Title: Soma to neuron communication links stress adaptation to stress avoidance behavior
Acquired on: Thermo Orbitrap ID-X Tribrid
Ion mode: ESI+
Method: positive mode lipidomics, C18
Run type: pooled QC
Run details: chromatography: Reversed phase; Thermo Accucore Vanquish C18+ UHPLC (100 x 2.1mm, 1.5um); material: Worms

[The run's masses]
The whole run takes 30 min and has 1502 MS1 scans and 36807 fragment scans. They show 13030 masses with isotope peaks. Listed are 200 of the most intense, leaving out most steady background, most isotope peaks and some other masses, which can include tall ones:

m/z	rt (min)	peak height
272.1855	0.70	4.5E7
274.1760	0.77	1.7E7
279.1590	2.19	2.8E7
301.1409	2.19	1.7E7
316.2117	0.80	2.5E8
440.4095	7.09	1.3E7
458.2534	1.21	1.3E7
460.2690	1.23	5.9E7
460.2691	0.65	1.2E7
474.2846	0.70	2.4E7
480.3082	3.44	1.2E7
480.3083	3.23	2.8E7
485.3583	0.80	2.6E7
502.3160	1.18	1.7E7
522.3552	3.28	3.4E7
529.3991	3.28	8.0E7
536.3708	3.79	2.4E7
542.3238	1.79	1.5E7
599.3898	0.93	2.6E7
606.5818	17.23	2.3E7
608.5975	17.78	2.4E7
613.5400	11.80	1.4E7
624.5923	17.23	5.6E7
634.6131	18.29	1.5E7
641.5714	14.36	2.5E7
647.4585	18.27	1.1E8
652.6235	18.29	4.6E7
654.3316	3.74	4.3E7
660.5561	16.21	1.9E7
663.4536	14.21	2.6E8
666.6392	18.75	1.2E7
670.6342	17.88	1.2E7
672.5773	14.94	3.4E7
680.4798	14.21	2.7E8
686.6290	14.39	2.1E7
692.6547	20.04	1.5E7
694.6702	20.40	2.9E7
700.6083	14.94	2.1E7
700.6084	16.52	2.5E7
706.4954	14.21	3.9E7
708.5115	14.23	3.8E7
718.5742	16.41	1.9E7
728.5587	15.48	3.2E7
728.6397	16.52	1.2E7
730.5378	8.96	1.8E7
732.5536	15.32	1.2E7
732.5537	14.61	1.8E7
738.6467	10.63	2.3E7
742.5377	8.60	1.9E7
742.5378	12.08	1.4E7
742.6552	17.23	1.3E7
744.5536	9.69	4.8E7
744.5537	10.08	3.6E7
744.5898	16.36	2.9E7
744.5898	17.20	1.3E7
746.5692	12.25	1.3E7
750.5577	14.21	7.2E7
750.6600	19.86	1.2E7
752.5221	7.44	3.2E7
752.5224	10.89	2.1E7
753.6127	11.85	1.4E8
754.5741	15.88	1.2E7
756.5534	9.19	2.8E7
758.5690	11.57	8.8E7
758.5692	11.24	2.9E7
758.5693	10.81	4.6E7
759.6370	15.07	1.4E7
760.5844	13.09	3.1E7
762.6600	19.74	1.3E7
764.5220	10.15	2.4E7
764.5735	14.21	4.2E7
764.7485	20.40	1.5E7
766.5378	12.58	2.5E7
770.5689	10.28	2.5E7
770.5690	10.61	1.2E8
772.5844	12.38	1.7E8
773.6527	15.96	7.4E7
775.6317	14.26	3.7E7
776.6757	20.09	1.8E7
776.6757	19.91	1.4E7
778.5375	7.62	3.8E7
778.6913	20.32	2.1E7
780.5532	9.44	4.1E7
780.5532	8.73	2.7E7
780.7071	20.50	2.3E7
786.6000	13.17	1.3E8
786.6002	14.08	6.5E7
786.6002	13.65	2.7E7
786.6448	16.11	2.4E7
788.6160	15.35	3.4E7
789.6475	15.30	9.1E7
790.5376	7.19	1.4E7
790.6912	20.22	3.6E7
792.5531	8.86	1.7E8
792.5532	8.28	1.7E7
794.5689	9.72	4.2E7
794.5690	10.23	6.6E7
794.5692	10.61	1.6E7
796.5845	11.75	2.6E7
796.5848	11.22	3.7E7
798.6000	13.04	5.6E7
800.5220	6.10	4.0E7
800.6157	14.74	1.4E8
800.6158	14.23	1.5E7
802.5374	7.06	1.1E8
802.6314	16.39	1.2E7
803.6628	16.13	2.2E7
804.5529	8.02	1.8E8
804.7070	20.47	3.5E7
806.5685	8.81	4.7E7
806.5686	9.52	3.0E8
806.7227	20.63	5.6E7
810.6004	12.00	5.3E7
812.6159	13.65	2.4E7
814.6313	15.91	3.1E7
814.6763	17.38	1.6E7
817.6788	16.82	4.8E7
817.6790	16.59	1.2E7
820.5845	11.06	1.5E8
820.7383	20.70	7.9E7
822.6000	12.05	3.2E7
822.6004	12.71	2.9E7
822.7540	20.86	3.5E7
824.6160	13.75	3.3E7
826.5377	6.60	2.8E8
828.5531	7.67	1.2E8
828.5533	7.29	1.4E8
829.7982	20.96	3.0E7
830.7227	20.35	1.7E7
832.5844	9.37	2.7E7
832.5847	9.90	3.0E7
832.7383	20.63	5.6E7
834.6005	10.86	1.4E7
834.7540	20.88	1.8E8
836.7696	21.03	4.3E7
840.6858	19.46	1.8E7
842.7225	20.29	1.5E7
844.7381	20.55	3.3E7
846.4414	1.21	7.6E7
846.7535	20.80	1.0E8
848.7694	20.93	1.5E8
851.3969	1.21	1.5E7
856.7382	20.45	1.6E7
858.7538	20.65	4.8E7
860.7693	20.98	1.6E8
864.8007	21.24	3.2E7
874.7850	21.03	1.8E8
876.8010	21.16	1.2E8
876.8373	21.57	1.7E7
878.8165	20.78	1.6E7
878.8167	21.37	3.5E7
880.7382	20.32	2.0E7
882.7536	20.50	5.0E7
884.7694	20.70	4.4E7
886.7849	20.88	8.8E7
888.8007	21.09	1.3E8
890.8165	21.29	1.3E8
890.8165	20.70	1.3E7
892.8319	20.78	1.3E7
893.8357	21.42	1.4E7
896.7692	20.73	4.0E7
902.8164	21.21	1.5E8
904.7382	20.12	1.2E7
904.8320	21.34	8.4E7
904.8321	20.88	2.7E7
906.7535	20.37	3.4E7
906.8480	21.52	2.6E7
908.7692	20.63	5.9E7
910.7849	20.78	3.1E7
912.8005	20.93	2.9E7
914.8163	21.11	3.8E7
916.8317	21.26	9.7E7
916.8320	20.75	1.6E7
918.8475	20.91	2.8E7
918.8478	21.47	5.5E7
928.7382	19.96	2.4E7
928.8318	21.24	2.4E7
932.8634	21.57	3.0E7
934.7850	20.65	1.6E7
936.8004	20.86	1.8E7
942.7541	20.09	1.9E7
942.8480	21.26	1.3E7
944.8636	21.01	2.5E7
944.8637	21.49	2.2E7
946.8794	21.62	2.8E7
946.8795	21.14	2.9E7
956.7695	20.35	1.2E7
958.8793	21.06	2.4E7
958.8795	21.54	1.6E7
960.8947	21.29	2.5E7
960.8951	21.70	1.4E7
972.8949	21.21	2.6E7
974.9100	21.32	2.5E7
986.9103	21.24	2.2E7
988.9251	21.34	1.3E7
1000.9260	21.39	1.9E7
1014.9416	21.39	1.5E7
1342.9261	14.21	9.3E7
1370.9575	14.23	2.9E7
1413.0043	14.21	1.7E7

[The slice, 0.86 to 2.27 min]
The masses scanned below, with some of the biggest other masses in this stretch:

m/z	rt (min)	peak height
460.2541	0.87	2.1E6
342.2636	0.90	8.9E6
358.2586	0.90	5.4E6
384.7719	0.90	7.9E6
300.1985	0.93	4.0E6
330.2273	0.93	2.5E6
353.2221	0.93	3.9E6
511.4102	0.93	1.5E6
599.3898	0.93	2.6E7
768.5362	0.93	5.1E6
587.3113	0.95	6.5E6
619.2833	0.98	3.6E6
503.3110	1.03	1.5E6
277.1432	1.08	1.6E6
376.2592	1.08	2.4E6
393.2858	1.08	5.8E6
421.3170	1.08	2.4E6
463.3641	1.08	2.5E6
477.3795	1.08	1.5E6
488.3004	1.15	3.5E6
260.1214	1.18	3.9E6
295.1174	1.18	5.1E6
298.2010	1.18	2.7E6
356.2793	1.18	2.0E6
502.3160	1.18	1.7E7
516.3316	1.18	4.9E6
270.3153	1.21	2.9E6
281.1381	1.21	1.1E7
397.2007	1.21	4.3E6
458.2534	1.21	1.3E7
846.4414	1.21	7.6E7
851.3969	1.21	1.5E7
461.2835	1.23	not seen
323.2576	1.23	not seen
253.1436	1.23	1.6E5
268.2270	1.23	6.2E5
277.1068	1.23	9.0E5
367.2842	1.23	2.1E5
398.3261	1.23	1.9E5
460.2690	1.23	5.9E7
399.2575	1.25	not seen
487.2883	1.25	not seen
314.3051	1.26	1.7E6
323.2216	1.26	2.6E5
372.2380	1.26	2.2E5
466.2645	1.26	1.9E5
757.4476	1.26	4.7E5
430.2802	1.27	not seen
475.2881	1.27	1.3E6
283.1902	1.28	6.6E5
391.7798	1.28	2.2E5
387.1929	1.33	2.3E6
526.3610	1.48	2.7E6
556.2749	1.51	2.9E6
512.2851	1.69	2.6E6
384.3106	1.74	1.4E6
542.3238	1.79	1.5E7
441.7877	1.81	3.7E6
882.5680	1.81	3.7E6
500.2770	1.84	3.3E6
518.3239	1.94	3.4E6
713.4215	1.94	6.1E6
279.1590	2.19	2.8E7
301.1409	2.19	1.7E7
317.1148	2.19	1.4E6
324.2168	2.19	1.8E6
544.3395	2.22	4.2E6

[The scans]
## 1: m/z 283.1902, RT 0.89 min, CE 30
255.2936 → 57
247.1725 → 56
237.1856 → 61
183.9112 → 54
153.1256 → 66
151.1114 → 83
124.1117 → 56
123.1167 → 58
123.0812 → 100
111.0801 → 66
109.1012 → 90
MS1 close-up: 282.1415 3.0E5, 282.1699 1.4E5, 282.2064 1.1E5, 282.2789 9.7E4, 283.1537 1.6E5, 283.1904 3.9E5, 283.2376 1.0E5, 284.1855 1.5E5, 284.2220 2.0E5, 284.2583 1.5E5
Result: Best ion formula, uncertain: C16H27O4+. This scan alone may not settle the call.
Fragment ions:
  109.1012 C8H13+
  111.0801 C7H11O+
  123.0812 C8H11O+
  123.1167 C9H15+
  151.1114 C10H15O+

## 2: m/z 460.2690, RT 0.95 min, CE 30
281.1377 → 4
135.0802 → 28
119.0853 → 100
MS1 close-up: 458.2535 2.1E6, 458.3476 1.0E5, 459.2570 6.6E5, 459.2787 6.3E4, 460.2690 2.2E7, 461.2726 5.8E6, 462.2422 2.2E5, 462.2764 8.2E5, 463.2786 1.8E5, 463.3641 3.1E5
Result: Level 4: C26H38NO6+.
Fragment ions:
  119.0853 C9H11+
  135.0802 C9H11O+
  281.1377 C15H21O5+

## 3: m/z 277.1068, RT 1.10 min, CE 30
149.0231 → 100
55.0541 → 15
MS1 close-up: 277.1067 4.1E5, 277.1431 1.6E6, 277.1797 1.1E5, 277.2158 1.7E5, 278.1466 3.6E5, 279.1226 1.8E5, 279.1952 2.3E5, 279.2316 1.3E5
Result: The ion is C15H17O5+. Likely class: Benzene and substituted derivatives.
Fragment ions:
  55.0541 C4H7+
  149.0231 C8H5O3+

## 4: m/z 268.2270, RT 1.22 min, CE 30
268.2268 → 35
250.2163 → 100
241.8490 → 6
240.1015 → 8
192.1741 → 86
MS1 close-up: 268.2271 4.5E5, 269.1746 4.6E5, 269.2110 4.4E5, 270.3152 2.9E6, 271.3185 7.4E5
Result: The ion is C16H30NO2+.
Fragment ions:
  192.1741 C13H22N+
  250.2163 C16H28NO+
  268.2268 C16H30NO2+ precursor

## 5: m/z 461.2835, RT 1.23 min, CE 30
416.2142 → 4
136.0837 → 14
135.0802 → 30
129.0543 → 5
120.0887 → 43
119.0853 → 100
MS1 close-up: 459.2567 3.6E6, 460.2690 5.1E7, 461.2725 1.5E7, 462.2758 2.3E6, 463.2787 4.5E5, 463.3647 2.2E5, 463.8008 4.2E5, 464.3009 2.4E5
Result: Fragments with one fitting formula: 135.0802 C9H11O+, 119.0853 C9H11+. Tentative formulas, best first: C26H41N2O3S+ 0.20.

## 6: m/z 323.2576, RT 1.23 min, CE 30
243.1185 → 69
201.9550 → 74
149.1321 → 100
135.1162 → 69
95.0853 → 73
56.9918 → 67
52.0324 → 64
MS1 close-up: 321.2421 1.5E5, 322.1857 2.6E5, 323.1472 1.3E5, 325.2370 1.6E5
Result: Best ion formula, uncertain: C20H35O3+. Much of the strong signal is not assigned to this ion.

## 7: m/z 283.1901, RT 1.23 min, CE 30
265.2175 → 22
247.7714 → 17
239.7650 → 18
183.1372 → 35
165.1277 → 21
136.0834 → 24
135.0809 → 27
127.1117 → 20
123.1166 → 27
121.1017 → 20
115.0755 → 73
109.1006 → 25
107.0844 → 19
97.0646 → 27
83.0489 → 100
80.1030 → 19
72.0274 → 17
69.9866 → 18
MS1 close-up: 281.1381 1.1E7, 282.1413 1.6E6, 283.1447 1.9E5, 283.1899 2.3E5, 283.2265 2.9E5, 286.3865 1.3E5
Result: The ion is C16H27O4+.
Fragment ions:
  83.0489 C5H7O+
  97.0646 C6H9O+
  107.0844 C8H11+
  109.1006 C8H13+
  115.0755 C6H11O2+
  121.1017 C9H13+
  123.1166 C9H15+
  127.1117 C8H15O+
  135.0809 C9H11O+
  165.1277 C11H17O+
  183.1372 C11H19O2+

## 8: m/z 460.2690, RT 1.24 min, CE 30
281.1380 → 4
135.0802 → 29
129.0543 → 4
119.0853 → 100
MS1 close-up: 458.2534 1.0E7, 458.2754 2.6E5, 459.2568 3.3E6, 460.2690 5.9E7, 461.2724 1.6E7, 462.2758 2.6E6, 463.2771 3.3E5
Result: Precursor ion composition C26H38NO6+; no structure assigned.
Fragment ions:
  119.0853 C9H11+
  129.0543 C6H9O3+
  135.0802 C9H11O+
  281.1380 C15H21O5+

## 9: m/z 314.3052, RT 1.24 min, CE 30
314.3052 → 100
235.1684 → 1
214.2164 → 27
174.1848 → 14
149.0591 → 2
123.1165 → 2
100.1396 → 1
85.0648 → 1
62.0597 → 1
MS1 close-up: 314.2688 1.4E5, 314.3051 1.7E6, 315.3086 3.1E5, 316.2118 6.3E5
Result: Likely formula C19H39NO2 ([M+H]+, ion C19H40NO2+).
Fragment ions:
  62.0597 C2H8NO+
  85.0648 C5H9O+
  123.1165 C9H15+
  174.1848 C10H24NO+
  214.2164 C13H28NO+
  314.3052 C19H40NO2+ precursor

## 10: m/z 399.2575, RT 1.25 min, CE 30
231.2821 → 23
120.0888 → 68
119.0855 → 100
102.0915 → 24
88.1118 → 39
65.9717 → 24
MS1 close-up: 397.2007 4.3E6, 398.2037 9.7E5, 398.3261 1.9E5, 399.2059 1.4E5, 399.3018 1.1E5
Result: Fragments with one fitting formula: 119.0855 C9H11+, 102.0915 C5H12NO+, 88.1118 C5H14N+.

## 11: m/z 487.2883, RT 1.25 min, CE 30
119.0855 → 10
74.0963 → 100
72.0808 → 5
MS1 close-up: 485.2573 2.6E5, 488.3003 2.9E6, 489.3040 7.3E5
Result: Fragments with one fitting formula: 119.0855 C9H11+, 74.0963 C4H12N+.

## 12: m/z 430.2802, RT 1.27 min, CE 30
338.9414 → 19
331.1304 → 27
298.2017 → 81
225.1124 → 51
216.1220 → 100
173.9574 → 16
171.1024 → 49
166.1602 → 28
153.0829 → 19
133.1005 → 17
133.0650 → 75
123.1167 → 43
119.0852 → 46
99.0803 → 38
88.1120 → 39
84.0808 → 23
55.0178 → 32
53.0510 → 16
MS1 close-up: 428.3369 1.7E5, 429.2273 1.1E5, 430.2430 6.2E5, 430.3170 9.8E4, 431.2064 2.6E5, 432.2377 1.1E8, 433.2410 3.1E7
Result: Fragments with one fitting formula: 133.1005 C10H13+, 123.1167 C9H15+, 119.0852 C9H11+, 99.0803 C6H11O+, 88.1120 C5H14N+, 84.0808 C5H10N+, 55.0178 C3H3O+. Commonly read as 84.0808 (lysine or pipecolate immonium), though other structures fit.

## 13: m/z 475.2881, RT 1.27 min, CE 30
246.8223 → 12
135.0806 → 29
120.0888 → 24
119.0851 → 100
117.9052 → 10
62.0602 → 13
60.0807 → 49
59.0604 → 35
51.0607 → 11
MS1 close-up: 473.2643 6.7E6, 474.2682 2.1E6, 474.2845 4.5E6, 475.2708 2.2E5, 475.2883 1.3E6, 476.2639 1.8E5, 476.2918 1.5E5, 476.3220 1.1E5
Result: Fragments with one fitting formula: 135.0806 C9H11O+, 119.0851 C9H11+, 62.0602 C2H8NO+, 60.0807 C3H10N+, 59.0604 C2H7N2+.

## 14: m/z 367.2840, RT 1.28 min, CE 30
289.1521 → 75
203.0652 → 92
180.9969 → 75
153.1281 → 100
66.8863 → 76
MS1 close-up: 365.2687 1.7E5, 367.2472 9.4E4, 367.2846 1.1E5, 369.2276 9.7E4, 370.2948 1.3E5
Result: The ion is C22H39O4+. This scan alone may not settle the call. Much of the strong signal is not assigned to this ion.

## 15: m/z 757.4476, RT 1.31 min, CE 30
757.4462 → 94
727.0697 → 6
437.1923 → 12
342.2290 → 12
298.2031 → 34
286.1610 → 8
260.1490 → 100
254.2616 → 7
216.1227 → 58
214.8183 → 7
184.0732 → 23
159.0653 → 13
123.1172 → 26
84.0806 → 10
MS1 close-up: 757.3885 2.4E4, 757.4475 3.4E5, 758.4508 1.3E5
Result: Fragments with one fitting formula: 159.0653 C7H11O4+, 84.0806 C5H10N+. Tentative formulas, best first: C38H65N2O13+ 0.32.

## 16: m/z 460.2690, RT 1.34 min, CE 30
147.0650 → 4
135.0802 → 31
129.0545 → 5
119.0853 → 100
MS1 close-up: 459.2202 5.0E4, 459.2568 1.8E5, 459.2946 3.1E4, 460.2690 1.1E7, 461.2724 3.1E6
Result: Level 4: C26H38NO6+.
Fragment ions:
  119.0853 C9H11+
  129.0545 C6H9O3+
  135.0802 C9H11O+
  147.0650 C6H11O4+

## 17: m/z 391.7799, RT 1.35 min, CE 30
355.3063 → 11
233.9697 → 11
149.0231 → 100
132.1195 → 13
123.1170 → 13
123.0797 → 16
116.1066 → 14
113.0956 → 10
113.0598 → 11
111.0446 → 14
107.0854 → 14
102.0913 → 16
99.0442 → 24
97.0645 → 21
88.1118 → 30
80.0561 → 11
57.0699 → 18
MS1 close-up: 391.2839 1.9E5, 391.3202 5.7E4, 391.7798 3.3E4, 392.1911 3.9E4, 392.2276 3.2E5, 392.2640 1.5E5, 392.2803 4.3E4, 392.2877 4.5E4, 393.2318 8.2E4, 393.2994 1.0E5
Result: Fragments with one fitting formula: 123.1170 C9H15+, 116.1066 C6H14NO+, 113.0956 C7H13O+, 113.0598 C6H9O2+, 107.0854 C8H11+, 102.0913 C5H12NO+, 99.0442 C5H7O2+, 97.0645 C6H9O+, 88.1118 C5H14N+, 57.0699 C4H9+. The spectrum may be mixed.

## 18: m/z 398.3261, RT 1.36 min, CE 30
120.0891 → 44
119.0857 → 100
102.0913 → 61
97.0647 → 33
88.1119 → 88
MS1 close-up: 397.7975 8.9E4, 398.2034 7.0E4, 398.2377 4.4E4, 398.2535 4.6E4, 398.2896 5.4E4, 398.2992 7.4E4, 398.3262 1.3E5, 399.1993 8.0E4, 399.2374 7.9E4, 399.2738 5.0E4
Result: Best ion formula, uncertain: C23H44NO4+. This scan alone may not settle the call. The spectrum may be mixed.
Fragment ions:
  88.1119 C5H14N+
  97.0647 C6H9O+
  102.0913 C5H12NO+
  119.0857 C9H11+

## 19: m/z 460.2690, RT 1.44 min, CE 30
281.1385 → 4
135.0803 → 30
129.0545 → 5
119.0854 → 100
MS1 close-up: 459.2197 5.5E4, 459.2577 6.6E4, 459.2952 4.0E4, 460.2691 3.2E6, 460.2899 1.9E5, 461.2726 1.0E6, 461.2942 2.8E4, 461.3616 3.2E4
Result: Precursor ion composition C26H38NO6+; no structure assigned.
Fragment ions:
  119.0854 C9H11+
  129.0545 C6H9O3+
  135.0803 C9H11O+
  281.1385 C15H21O5+

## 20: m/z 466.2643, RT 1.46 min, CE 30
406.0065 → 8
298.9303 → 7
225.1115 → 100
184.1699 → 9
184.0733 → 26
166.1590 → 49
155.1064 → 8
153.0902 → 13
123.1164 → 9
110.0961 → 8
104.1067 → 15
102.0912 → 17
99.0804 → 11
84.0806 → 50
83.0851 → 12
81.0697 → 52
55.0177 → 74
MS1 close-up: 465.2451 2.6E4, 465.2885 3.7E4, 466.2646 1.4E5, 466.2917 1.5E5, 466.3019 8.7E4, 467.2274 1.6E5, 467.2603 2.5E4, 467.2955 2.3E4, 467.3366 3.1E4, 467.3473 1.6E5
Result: Tentative formulas, best first: C21H40NO10+ 0.85. If C21H40NO10+: assigned ions: 225.1115 C12H17O4+, 184.1699 C11H22NO+, 166.1590 C11H20N+, 155.1064 C9H15O2+, 153.0902 C9H13O2+, 123.1164 C9H15+, 99.0804 C6H11O+, 83.0851 C6H11+, 81.0697 C6H9+, 55.0177 C3H3O+. The spectrum may be mixed.

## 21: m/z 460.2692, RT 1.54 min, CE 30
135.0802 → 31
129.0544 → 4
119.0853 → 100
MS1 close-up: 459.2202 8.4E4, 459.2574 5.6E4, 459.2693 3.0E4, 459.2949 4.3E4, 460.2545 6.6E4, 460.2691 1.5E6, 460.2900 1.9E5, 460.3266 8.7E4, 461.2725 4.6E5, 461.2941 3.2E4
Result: Best ion formula, uncertain: C26H38NO6+. This scan alone may not settle the call.
Fragment ions:
  119.0853 C9H11+
  129.0544 C6H9O3+
  135.0802 C9H11O+

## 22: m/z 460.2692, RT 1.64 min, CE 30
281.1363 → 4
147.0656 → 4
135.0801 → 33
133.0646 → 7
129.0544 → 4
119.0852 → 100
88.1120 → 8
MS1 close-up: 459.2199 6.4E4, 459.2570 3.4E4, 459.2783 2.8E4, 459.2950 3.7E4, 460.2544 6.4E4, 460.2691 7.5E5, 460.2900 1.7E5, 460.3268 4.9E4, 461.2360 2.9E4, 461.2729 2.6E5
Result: Best ion formula, uncertain: C26H38NO6+. This scan alone may not settle the call.
Fragment ions:
  88.1120 C5H14N+
  119.0852 C9H11+
  129.0544 C6H9O3+
  133.0646 C9H9O+
  135.0801 C9H11O+
  147.0656 C6H11O4+

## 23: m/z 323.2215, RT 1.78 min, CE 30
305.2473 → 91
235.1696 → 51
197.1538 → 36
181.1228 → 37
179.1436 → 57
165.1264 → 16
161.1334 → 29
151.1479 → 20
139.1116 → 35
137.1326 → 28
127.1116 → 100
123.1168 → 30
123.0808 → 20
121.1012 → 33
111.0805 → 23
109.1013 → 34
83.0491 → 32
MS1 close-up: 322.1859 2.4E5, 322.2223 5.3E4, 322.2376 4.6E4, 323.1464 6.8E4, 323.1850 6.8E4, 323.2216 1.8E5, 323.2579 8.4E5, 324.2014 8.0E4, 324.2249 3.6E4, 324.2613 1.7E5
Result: Best ion formula, uncertain: C19H31O4+. This scan alone may not settle the call. The spectrum may be mixed.
Fragment ions:
  83.0491 C5H7O+
  109.1013 C8H13+
  111.0805 C7H11O+
  121.1012 C9H13+
  123.0808 C8H11O+
  123.1168 C9H15+
  127.1116 C8H15O+
  137.1326 C10H17+
  139.1116 C9H15O+
  151.1479 C11H19+
  165.1264 C11H17O+
  179.1436 C12H19O+
  181.1228 C11H17O2+
  197.1538 C12H21O2+
  235.1696 C15H23O2+

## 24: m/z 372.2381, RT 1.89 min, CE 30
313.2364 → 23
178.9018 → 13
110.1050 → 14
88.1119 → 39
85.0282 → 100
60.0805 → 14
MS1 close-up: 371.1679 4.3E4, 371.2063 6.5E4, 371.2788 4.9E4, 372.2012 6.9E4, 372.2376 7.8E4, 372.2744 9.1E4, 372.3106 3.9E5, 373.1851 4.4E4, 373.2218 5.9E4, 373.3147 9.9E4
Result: Best ion formula, uncertain: C19H34NO6+. Another ion of the same compound would help confirm this. The spectrum may be mixed.
Fragment ions:
  60.0805 C3H10N+
  85.0282 C4H5O2+
  88.1119 C5H14N+
  313.2364 C18H33O4+

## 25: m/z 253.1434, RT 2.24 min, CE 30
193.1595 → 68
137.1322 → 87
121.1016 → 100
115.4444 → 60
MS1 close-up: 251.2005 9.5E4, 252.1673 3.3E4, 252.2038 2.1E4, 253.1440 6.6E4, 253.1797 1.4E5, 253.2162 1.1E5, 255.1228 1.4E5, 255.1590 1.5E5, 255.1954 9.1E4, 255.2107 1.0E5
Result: Best ion formula, uncertain: C14H21O4+. The spectrum may be mixed.
Fragment ions:
  121.1016 C9H13+
  137.1322 C10H17+

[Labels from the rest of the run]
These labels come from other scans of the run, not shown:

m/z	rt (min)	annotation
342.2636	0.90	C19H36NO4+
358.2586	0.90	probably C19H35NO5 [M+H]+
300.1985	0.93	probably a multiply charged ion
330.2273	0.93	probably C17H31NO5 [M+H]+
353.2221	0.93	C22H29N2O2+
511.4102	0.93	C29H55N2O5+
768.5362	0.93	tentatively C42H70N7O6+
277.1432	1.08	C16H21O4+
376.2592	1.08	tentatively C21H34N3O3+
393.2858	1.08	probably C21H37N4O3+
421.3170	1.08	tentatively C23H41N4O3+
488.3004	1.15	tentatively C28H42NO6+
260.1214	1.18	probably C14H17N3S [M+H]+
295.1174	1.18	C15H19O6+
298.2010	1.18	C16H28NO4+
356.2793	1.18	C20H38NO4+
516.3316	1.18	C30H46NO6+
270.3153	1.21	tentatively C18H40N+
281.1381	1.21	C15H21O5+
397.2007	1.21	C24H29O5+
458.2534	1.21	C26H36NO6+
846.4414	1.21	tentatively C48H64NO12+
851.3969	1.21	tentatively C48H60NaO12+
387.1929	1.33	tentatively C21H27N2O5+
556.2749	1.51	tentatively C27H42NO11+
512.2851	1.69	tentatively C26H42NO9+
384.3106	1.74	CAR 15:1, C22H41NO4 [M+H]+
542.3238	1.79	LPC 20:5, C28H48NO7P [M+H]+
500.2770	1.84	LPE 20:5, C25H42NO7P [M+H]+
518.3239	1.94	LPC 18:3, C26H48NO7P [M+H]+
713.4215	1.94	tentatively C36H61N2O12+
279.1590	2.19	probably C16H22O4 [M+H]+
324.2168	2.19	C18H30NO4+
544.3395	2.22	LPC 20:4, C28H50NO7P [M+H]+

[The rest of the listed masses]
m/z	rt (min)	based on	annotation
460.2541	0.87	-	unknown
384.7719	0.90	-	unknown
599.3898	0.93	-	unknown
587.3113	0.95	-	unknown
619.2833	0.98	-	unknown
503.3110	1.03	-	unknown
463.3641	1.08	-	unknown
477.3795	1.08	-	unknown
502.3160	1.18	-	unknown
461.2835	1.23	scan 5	unknown
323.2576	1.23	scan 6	tentatively C20H35O3+ (the spectrum may be mixed) (not in the survey scan, so doubtful)
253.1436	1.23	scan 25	tentatively C14H21O4+ (the spectrum may be mixed)
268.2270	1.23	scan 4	C16H30NO2+
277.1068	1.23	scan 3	C15H17O5+
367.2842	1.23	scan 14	probably C22H39O4+ (the spectrum may be mixed)
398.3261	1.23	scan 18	tentatively C23H44NO4+ (the spectrum may be mixed)
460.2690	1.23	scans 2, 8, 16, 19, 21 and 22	C26H38NO6+
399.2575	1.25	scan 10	unknown
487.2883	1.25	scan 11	unknown
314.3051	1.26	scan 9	probably C19H39NO2 [M+H]+
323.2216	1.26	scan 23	tentatively C19H31O4+ (the spectrum may be mixed)
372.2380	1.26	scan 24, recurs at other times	tentatively C19H34NO6+ (the spectrum may be mixed) (perhaps background, or a peak's tail)
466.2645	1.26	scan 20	unknown
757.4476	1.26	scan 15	unknown
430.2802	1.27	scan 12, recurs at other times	unknown (perhaps background, or a peak's tail)
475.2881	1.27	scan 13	unknown
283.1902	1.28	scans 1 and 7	tentatively C16H27O4+
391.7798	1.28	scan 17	unknown
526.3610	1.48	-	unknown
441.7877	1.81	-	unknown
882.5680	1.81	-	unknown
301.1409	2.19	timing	probably [M+Na]+ of the molecule that gives 279.1590 (C16H22O4)
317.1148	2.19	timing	probably [M+K]+ of the molecule that gives 279.1590 (C16H22O4)

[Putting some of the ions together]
- At 2.19 min, 3 masses probably come from one molecule, C16H22O4: 279.1590 [M+H]+, 301.1409 [M+Na]+ and 317.1148 [M+K]+.